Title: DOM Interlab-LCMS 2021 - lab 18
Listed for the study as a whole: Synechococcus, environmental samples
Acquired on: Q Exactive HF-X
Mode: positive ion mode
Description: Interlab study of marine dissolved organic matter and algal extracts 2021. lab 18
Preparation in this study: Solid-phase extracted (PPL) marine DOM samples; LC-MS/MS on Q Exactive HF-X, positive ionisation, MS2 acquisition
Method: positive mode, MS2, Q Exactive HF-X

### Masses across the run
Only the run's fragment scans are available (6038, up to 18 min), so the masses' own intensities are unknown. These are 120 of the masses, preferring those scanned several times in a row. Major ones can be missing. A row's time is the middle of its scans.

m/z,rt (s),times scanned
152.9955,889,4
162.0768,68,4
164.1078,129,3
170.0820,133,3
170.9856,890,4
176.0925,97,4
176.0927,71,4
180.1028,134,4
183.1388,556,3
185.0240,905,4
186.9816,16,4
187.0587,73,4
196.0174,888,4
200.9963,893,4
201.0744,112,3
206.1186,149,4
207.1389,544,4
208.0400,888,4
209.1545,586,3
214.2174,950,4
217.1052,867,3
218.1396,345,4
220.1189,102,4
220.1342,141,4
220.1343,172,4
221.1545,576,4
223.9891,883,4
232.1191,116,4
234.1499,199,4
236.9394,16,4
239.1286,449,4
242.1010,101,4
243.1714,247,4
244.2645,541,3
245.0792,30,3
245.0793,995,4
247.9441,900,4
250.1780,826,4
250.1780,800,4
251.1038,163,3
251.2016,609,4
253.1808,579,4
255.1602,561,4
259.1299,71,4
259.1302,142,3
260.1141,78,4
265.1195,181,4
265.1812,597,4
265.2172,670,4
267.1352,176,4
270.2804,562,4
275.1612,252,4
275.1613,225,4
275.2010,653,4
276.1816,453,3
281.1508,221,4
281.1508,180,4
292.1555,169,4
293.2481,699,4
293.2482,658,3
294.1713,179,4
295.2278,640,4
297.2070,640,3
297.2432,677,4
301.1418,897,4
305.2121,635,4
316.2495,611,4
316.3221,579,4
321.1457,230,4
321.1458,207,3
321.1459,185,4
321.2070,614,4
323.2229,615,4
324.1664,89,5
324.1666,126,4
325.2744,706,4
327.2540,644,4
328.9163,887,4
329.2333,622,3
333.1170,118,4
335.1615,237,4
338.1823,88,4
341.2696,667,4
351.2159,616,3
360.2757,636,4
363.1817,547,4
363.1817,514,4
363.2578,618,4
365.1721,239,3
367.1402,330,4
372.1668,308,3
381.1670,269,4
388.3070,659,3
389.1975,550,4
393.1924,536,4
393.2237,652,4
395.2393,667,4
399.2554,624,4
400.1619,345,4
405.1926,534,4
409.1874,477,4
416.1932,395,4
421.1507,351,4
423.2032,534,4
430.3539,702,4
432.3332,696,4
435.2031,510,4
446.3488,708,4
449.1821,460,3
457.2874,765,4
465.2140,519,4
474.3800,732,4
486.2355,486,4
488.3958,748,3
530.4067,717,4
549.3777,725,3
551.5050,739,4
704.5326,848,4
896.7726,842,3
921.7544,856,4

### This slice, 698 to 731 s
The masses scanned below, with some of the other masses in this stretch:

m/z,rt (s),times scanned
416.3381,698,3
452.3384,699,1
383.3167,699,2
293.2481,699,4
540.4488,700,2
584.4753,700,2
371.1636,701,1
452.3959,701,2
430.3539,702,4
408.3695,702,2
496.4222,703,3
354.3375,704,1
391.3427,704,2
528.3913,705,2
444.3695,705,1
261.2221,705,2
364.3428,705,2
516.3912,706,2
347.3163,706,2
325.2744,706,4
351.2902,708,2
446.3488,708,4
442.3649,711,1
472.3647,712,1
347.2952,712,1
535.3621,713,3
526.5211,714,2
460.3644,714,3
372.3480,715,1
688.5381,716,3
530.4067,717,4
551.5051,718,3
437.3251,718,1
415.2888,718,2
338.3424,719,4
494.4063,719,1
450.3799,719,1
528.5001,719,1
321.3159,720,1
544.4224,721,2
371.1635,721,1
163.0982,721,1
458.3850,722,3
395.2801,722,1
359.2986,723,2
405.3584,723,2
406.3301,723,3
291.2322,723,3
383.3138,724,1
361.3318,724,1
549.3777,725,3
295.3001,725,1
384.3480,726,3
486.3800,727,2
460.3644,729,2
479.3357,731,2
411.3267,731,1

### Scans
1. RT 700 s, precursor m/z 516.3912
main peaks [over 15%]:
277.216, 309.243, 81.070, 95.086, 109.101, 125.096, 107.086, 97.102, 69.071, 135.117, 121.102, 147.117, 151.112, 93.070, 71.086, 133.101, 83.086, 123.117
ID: Likely formula C28H50O7 ([M+NH4]+, ion C28H54NO7+).
Assigned peaks: m/z 309.243 C19H33O3+ | m/z 277.216 C18H29O2+ | m/z 151.112 C10H15O+ | m/z 147.117 C11H15+ | m/z 135.117 C10H15+ | m/z 133.101 C10H13+ | m/z 125.096 C8H13O+ | m/z 123.117 C9H15+ | m/z 121.102 C9H13+ | m/z 109.101 C8H13+ | m/z 107.086 C8H11+ | m/z 97.102 C7H13+ | m/z 95.086 C7H11+ | m/z 93.070 C7H9+ | m/z 83.086 C6H11+ | m/z 81.070 C6H9+ | m/z 71.086 C5H11+ | m/z 69.071 C5H9+

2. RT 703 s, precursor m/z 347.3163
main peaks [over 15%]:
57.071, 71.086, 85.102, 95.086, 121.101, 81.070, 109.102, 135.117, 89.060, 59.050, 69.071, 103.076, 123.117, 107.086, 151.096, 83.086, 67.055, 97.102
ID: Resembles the [M+H]+ spectrum of MG 18:0 (m/z 359.3156); the precursor differs by -C. 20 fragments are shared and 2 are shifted. Likely C20H42O4, observed as [M+H]+. The formula is firmer than the structure.
Assigned peaks: m/z 135.117 C10H15+ | m/z 123.117 C9H15+ | m/z 121.101 C9H13+ | m/z 109.102 C8H13+ | m/z 107.086 C8H11+ | m/z 97.102 C7H13+ | m/z 95.086 C7H11+ | m/z 85.102 C6H13+ | m/z 83.086 C6H11+ | m/z 81.070 C6H9+ | m/z 71.086 C5H11+ | m/z 69.071 C5H9+ | m/z 67.055 C5H7+ | m/z 59.050 C3H7O+ | m/z 57.071 C4H9+

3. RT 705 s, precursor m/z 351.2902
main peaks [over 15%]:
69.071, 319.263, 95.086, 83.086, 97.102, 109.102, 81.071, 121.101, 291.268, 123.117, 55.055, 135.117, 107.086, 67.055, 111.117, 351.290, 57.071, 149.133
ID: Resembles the [M+H-H2O]+ spectrum of FA 18:1;O methyl ester (m/z 295.2632); the precursor differs by +C3H4O. 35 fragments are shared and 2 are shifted. Ion formula C22H39O3+. The link is tentative.
Assigned peaks: m/z 351.290 C22H39O3+ precursor | m/z 319.263 C21H35O2+ | m/z 149.133 C11H17+ | m/z 135.117 C10H15+ | m/z 123.117 C9H15+ | m/z 121.101 C9H13+ | m/z 111.117 C8H15+ | m/z 109.102 C8H13+ | m/z 107.086 C8H11+ | m/z 97.102 C7H13+ | m/z 95.086 C7H11+ | m/z 83.086 C6H11+ | m/z 81.071 C6H9+ | m/z 69.071 C5H9+ | m/z 67.055 C5H7+ | m/z 57.071 C4H9+ | m/z 55.055 C4H7+

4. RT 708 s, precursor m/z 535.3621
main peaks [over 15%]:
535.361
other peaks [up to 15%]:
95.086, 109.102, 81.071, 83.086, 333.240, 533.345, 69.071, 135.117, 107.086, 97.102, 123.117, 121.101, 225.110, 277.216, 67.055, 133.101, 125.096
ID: Likely formula C29H52O7 ([M+Na]+, ion C29H52NaO7+). This ion alone may not settle the call.
Assigned peaks: m/z 535.361 C29H52NaO7+ precursor | m/z 333.240 C19H34NaO3+ | m/z 277.216 C18H29O2+ | m/z 225.110 C10H18NaO4+ | m/z 135.117 C10H15+ | m/z 133.101 C10H13+ | m/z 125.096 C8H13O+ | m/z 123.117 C9H15+ | m/z 121.101 C9H13+ | m/z 109.102 C8H13+ | m/z 107.086 C8H11+ | m/z 97.102 C7H13+ | m/z 95.086 C7H11+ | m/z 83.086 C6H11+ | m/z 81.071 C6H9+ | m/z 69.071 C5H9+ | m/z 67.055 C5H7+

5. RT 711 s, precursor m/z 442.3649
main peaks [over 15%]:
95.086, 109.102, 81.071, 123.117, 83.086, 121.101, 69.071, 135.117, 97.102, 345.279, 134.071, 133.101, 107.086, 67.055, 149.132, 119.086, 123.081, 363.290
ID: Ranked ion formulas (unconfirmed): C24H48N3O4+ 0.51. Top candidate: [M+H]+ of C24H47N3O4. Assuming C24H48N3O4+: fragment formulas: 363.290 C23H39O3+, 345.279 C23H37O2+, 149.132 C11H17+, 135.117 C10H15+, 134.071 C7H8N3+, 133.101 C10H13+, 123.117 C9H15+, 123.081 C8H11O+, 121.101 C9H13+, 119.086 C9H11+, 109.102 C8H13+, 107.086 C8H11+, 97.102 C7H13+, 95.086 C7H11+, 83.086 C6H11+, 81.071 C6H9+, 69.071 C5H9+, 67.055 C5H7+.

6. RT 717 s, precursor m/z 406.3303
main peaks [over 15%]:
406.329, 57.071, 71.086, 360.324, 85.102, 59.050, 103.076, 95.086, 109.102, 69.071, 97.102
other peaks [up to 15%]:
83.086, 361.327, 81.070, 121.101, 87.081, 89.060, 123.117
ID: Ion formula probably C23H45NNaO3+. This ion alone may not settle the call.
Assigned peaks: m/z 406.329 C23H45NNaO3+ precursor | m/z 360.324 C22H43NNaO+ | m/z 123.117 C9H15+ | m/z 121.101 C9H13+ | m/z 109.102 C8H13+ | m/z 103.076 C5H11O2+ | m/z 97.102 C7H13+ | m/z 95.086 C7H11+ | m/z 87.081 C5H11O+ | m/z 85.102 C6H13+ | m/z 83.086 C6H11+ | m/z 81.070 C6H9+ | m/z 71.086 C5H11+ | m/z 69.071 C5H9+ | m/z 59.050 C3H7O+ | m/z 57.071 C4H9+

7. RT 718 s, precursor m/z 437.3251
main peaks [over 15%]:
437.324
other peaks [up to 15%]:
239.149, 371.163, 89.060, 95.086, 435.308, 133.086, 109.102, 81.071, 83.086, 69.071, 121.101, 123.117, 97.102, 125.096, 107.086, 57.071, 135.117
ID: Fragments with one fitting formula: 135.117 C10H15+, 123.117 C9H15+, 121.101 C9H13+, 109.102 C8H13+, 107.086 C8H11+, 97.102 C7H13+, 95.086 C7H11+, 89.060 C4H9O2+, 83.086 C6H11+, 81.071 C6H9+, 69.071 C5H9+, 57.071 C4H9+.

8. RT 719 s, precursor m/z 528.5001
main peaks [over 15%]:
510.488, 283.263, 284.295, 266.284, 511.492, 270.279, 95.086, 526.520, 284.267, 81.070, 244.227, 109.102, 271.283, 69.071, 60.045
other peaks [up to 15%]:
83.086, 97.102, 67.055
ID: Ion formula probably C32H66NO4+. The call may need more than this one scan.
Assigned peaks: m/z 510.488 C32H64NO3+ | m/z 284.295 C18H38NO+ | m/z 283.263 C18H35O2+ | m/z 270.279 C17H36NO+ | m/z 266.284 C18H36N+ | m/z 244.227 C14H30NO2+ | m/z 109.102 C8H13+ | m/z 97.102 C7H13+ | m/z 95.086 C7H11+ | m/z 83.086 C6H11+ | m/z 81.070 C6H9+ | m/z 69.071 C5H9+ | m/z 67.055 C5H7+ | m/z 60.045 C2H6NO+

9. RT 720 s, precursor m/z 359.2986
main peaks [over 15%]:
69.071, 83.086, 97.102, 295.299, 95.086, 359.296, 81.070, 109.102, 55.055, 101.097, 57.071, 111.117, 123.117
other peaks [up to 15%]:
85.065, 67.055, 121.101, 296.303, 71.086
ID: Fragments with one fitting formula: 123.117 C9H15+, 121.101 C9H13+, 111.117 C8H15+, 109.102 C8H13+, 101.097 C6H13O+, 97.102 C7H13+, 95.086 C7H11+, 85.065 C5H9O+, 83.086 C6H11+, 81.070 C6H9+, 71.086 C5H11+, 69.071 C5H9+, 67.055 C5H7+, 57.071 C4H9+, 55.055 C4H7+. Ranked ion formulas (unconfirmed): C21H43O2S+ 0.14.

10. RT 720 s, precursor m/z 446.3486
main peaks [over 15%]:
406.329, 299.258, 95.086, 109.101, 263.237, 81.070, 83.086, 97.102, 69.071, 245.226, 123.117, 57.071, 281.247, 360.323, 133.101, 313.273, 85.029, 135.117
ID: Ion formula probably C24H48NO6+. This scan alone may not settle the call.
Assigned peaks: m/z 313.273 C19H37O3+ | m/z 299.258 C18H35O3+ | m/z 281.247 C18H33O2+ | m/z 245.226 C18H29+ | m/z 135.117 C10H15+ | m/z 133.101 C10H13+ | m/z 123.117 C9H15+ | m/z 109.101 C8H13+ | m/z 97.102 C7H13+ | m/z 95.086 C7H11+ | m/z 85.029 C4H5O2+ | m/z 83.086 C6H11+ | m/z 81.070 C6H9+ | m/z 69.071 C5H9+ | m/z 57.071 C4H9+

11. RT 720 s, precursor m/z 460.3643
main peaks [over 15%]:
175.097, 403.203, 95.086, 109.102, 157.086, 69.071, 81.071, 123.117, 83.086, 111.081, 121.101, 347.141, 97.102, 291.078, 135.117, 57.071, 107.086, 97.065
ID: Likely formula C25H46O6 ([M+NH4]+, ion C25H50NO6+). This scan alone may not settle the call.
Assigned peaks: m/z 175.097 C8H15O4+ | m/z 157.086 C8H13O3+ | m/z 135.117 C10H15+ | m/z 123.117 C9H15+ | m/z 121.101 C9H13+ | m/z 111.081 C7H11O+ | m/z 109.102 C8H13+ | m/z 107.086 C8H11+ | m/z 97.102 C7H13+ | m/z 97.065 C6H9O+ | m/z 95.086 C7H11+ | m/z 83.086 C6H11+ | m/z 81.071 C6H9+ | m/z 69.071 C5H9+ | m/z 57.071 C4H9+

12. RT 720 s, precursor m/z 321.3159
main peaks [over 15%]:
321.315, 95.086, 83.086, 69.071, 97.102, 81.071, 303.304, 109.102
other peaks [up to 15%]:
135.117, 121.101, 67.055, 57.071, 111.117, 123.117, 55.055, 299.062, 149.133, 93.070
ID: Mass differences fit H2O to 303.304. Fragments with one fitting formula: 149.133 C11H17+, 135.117 C10H15+, 123.117 C9H15+, 121.101 C9H13+, 111.117 C8H15+, 109.102 C8H13+, 97.102 C7H13+, 95.086 C7H11+, 93.070 C7H9+, 83.086 C6H11+, 81.071 C6H9+, 69.071 C5H9+, 67.055 C5H7+, 57.071 C4H9+, 55.055 C4H7+.

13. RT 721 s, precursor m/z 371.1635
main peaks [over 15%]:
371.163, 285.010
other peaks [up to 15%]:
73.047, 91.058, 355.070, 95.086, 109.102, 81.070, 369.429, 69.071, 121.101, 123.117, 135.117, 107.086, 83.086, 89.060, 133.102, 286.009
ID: Ion formula probably C20H28KO4+.
Assigned peaks: m/z 371.163 C20H28KO4+ precursor | m/z 135.117 C10H15+ | m/z 133.102 C10H13+ | m/z 123.117 C9H15+ | m/z 121.101 C9H13+ | m/z 109.102 C8H13+ | m/z 107.086 C8H11+ | m/z 95.086 C7H11+ | m/z 83.086 C6H11+ | m/z 81.070 C6H9+ | m/z 69.071 C5H9+

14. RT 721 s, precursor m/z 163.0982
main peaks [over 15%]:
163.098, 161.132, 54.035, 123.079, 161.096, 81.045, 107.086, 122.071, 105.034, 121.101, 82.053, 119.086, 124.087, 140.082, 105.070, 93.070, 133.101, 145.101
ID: The ion is C8H11N4+.

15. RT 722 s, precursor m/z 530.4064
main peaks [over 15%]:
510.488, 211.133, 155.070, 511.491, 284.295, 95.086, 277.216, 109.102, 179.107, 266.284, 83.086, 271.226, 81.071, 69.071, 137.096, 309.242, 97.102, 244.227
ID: This mass peaks at the same time as that of scan 4, and together they fit one molecule, C29H52O7, as [M+Na]+ there and [M+NH4]+ here. The ion is then C29H56NO7+.
Assigned peaks: m/z 309.242 C19H33O3+ | m/z 284.295 C18H38NO+ | m/z 277.216 C18H29O2+ | m/z 271.226 C16H31O3+ | m/z 266.284 C18H36N+ | m/z 244.227 C14H30NO2+ | m/z 211.133 C12H19O3+ | m/z 179.107 C11H15O2+ | m/z 155.070 C8H11O3+ | m/z 137.096 C9H13O+ | m/z 109.102 C8H13+ | m/z 97.102 C7H13+ | m/z 95.086 C7H11+ | m/z 83.086 C6H11+ | m/z 81.071 C6H9+ | m/z 69.071 C5H9+

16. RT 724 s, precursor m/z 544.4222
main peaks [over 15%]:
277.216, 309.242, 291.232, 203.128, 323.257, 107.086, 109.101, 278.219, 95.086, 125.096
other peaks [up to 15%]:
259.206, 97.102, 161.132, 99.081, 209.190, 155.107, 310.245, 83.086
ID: Ion formula probably C30H58NO7+.
Assigned peaks: m/z 323.257 C20H35O3+ | m/z 309.242 C19H33O3+ | m/z 291.232 C19H31O2+ | m/z 277.216 C18H29O2+ | m/z 259.206 C18H27O+ | m/z 209.190 C14H25O+ | m/z 203.128 C10H19O4+ | m/z 161.132 C12H17+ | m/z 155.107 C9H15O2+ | m/z 125.096 C8H13O+ | m/z 109.101 C8H13+ | m/z 107.086 C8H11+ | m/z 99.081 C6H11O+ | m/z 97.102 C7H13+ | m/z 95.086 C7H11+ | m/z 83.086 C6H11+

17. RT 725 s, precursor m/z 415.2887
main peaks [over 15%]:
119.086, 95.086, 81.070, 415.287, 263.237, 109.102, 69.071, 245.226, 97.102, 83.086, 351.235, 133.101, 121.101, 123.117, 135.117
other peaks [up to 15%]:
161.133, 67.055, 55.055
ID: Likely formula C23H42O4S ([M+H]+, ion C23H43O4S+).
Assigned peaks: m/z 415.287 C23H43O4S+ precursor | m/z 351.235 C21H35O2S+ | m/z 263.237 C18H31O+ | m/z 245.226 C18H29+ | m/z 161.133 C12H17+ | m/z 135.117 C10H15+ | m/z 133.101 C10H13+ | m/z 123.117 C9H15+ | m/z 121.101 C9H13+ | m/z 119.086 C9H11+ | m/z 109.102 C8H13+ | m/z 97.102 C7H13+ | m/z 95.086 C7H11+ | m/z 83.086 C6H11+ | m/z 81.070 C6H9+ | m/z 69.071 C5H9+ | m/z 67.055 C5H7+ | m/z 55.055 C4H7+

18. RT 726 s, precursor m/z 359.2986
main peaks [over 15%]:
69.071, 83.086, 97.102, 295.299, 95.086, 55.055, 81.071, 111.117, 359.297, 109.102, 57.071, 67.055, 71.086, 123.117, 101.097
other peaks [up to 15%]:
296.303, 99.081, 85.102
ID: Fragments with one fitting formula: 123.117 C9H15+, 111.117 C8H15+, 109.102 C8H13+, 101.097 C6H13O+, 99.081 C6H11O+, 97.102 C7H13+, 95.086 C7H11+, 85.102 C6H13+, 83.086 C6H11+, 81.071 C6H9+, 71.086 C5H11+, 69.071 C5H9+, 67.055 C5H7+, 57.071 C4H9+, 55.055 C4H7+.

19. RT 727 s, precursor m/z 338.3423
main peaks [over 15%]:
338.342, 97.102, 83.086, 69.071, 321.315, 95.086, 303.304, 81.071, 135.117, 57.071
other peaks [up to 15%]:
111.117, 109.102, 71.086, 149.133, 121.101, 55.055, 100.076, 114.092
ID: The ion is C22H44NO+. Class: Fatty Acyls.
Assigned peaks: m/z 338.342 C22H44NO+ precursor | m/z 321.315 C22H41O+ | m/z 303.304 C22H39+ | m/z 149.133 C11H17+ | m/z 135.117 C10H15+ | m/z 121.101 C9H13+ | m/z 114.092 C6H12NO+ | m/z 111.117 C8H15+ | m/z 109.102 C8H13+ | m/z 100.076 C5H10NO+ | m/z 97.102 C7H13+ | m/z 95.086 C7H11+ | m/z 83.086 C6H11+ | m/z 81.071 C6H9+ | m/z 71.086 C5H11+ | m/z 69.071 C5H9+ | m/z 57.071 C4H9+ | m/z 55.055 C4H7+

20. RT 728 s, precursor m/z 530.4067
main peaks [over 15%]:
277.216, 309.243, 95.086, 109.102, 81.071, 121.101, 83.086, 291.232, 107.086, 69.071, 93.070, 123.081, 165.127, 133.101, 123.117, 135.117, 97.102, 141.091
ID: This mass peaks at the same time as that of scan 4, and together they fit one molecule, C29H52O7, as [M+Na]+ there and [M+NH4]+ here. That would make the ion C29H56NO7+.
Assigned peaks: m/z 309.243 C19H33O3+ | m/z 291.232 C19H31O2+ | m/z 277.216 C18H29O2+ | m/z 165.127 C11H17O+ | m/z 141.091 C8H13O2+ | m/z 135.117 C10H15+ | m/z 133.101 C10H13+ | m/z 123.117 C9H15+ | m/z 123.081 C8H11O+ | m/z 121.101 C9H13+ | m/z 109.102 C8H13+ | m/z 107.086 C8H11+ | m/z 97.102 C7H13+ | m/z 95.086 C7H11+ | m/z 93.070 C7H9+ | m/z 83.086 C6H11+ | m/z 81.071 C6H9+ | m/z 69.071 C5H9+

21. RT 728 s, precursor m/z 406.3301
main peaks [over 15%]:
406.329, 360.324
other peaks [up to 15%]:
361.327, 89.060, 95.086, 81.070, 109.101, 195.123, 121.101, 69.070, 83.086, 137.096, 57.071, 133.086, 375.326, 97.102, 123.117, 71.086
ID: Likely formula C23H45NO3 ([M+Na]+, ion C23H45NNaO3+). This ion alone may not settle the call.
Assigned peaks: m/z 406.329 C23H45NNaO3+ precursor | m/z 360.324 C22H43NNaO+ | m/z 137.096 C9H13O+ | m/z 123.117 C9H15+ | m/z 121.101 C9H13+ | m/z 109.101 C8H13+ | m/z 97.102 C7H13+ | m/z 95.086 C7H11+ | m/z 83.086 C6H11+ | m/z 81.070 C6H9+ | m/z 71.086 C5H11+ | m/z 69.070 C5H9+ | m/z 57.071 C4H9+

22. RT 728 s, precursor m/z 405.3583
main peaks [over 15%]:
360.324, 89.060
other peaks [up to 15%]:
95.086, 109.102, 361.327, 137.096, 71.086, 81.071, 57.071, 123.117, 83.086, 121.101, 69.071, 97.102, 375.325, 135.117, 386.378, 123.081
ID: Ion formula probably C23H49O5+. The call may need more than this one scan.
Ranked candidates for C23H48O5 [M+H]+: 2-[2-[2-(2-pentadecoxyethoxy)ethoxy]ethoxy]ethanol, CCCCCCCCCCCCCCCOCCOCCOCCOCCO (0.27) | other (0.73)
Assigned peaks: m/z 137.096 C9H13O+ | m/z 135.117 C10H15+ | m/z 123.117 C9H15+ | m/z 123.081 C8H11O+ | m/z 121.101 C9H13+ | m/z 109.102 C8H13+ | m/z 97.102 C7H13+ | m/z 95.086 C7H11+ | m/z 83.086 C6H11+ | m/z 81.071 C6H9+ | m/z 71.086 C5H11+ | m/z 69.071 C5H9+ | m/z 57.071 C4H9+

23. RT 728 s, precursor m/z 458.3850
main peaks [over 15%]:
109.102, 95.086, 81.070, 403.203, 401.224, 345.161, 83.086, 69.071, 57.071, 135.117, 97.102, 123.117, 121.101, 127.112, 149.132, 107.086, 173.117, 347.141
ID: Likely formula C26H48O5 ([M+NH4]+, ion C26H52NO5+).
Assigned peaks: m/z 173.117 C9H17O3+ | m/z 149.132 C11H17+ | m/z 135.117 C10H15+ | m/z 127.112 C8H15O+ | m/z 123.117 C9H15+ | m/z 121.101 C9H13+ | m/z 109.102 C8H13+ | m/z 107.086 C8H11+ | m/z 97.102 C7H13+ | m/z 95.086 C7H11+ | m/z 83.086 C6H11+ | m/z 81.070 C6H9+ | m/z 69.071 C5H9+ | m/z 57.071 C4H9+

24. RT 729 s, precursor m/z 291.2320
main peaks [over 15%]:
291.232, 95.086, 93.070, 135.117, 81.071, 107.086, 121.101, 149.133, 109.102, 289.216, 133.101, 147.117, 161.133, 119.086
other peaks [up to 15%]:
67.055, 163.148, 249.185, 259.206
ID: The ion is C19H31O2+.
Assigned peaks: m/z 291.232 C19H31O2+ precursor | m/z 259.206 C18H27O+ | m/z 249.185 C16H25O2+ | m/z 163.148 C12H19+ | m/z 161.133 C12H17+ | m/z 149.133 C11H17+ | m/z 147.117 C11H15+ | m/z 135.117 C10H15+ | m/z 133.101 C10H13+ | m/z 121.101 C9H13+ | m/z 119.086 C9H11+ | m/z 109.102 C8H13+ | m/z 107.086 C8H11+ | m/z 95.086 C7H11+ | m/z 93.070 C7H9+ | m/z 81.071 C6H9+ | m/z 67.055 C5H7+

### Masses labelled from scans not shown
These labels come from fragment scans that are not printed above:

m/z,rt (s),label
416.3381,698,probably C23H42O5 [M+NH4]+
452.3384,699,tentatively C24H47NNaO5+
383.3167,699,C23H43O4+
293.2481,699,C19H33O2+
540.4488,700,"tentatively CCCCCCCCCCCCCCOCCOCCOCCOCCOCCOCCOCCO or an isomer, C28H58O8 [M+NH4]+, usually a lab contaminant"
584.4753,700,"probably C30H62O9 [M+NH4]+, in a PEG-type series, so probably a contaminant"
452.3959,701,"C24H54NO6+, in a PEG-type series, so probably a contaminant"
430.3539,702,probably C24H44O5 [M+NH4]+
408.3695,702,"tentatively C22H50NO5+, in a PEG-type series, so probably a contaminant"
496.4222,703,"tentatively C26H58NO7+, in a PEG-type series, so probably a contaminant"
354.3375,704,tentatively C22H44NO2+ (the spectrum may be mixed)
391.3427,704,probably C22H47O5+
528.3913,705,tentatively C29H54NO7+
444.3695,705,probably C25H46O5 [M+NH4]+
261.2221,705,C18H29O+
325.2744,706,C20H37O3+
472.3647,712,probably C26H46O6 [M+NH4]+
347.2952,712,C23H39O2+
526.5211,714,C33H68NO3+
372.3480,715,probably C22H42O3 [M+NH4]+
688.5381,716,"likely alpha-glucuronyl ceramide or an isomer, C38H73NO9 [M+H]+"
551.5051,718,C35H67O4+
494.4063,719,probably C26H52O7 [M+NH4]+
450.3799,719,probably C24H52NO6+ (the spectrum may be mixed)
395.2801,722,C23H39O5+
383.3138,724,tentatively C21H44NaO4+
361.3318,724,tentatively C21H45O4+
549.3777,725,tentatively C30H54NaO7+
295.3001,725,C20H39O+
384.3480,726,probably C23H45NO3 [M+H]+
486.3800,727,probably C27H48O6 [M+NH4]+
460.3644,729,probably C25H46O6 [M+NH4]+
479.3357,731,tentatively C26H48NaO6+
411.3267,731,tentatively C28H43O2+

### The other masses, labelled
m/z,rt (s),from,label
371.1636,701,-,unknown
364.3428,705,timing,probably [M+NH4]+ of the molecule that gives 347.3163 (C20H42O4)
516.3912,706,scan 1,probably C28H50O7 [M+NH4]+
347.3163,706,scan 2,probably C20H42O4 [M+H]+
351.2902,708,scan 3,C22H39O3+
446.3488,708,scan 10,tentatively C24H48NO6+
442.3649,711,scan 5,unknown
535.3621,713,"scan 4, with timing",probably [M+Na]+ of the molecule that gives 530.4067 (C29H52O7)
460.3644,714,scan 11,probably C25H46O6 [M+NH4]+
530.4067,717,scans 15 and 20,probably C29H52O7 [M+NH4]+
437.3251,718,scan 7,unknown
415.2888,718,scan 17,probably C23H42O4S [M+H]+
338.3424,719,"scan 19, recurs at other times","C22H44NO+ (perhaps background, or a peak's tail)"
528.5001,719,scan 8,tentatively C32H66NO4+
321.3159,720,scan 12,unknown
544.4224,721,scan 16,tentatively C30H58NO7+
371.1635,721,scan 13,tentatively C20H28KO4+
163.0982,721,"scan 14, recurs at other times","probably C8H11N4+ (perhaps background, or a peak's tail)"
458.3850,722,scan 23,probably C26H48O5 [M+NH4]+
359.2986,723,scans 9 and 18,unknown
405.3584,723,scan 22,tentatively C23H49O5+
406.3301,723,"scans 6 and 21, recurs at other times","probably C23H45NO3 [M+Na]+ (perhaps background, or a peak's tail)"
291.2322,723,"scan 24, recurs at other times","C19H31O2+ (perhaps background, or a peak's tail)"

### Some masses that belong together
- At 706 s, 2 masses probably come from one molecule, C20H42O4: 347.3163 [M+H]+ and 364.3428 [M+NH4]+.
- At 717 s, 2 masses probably come from one molecule, C29H52O7: 530.4067 [M+NH4]+ and 535.3621 [M+Na]+.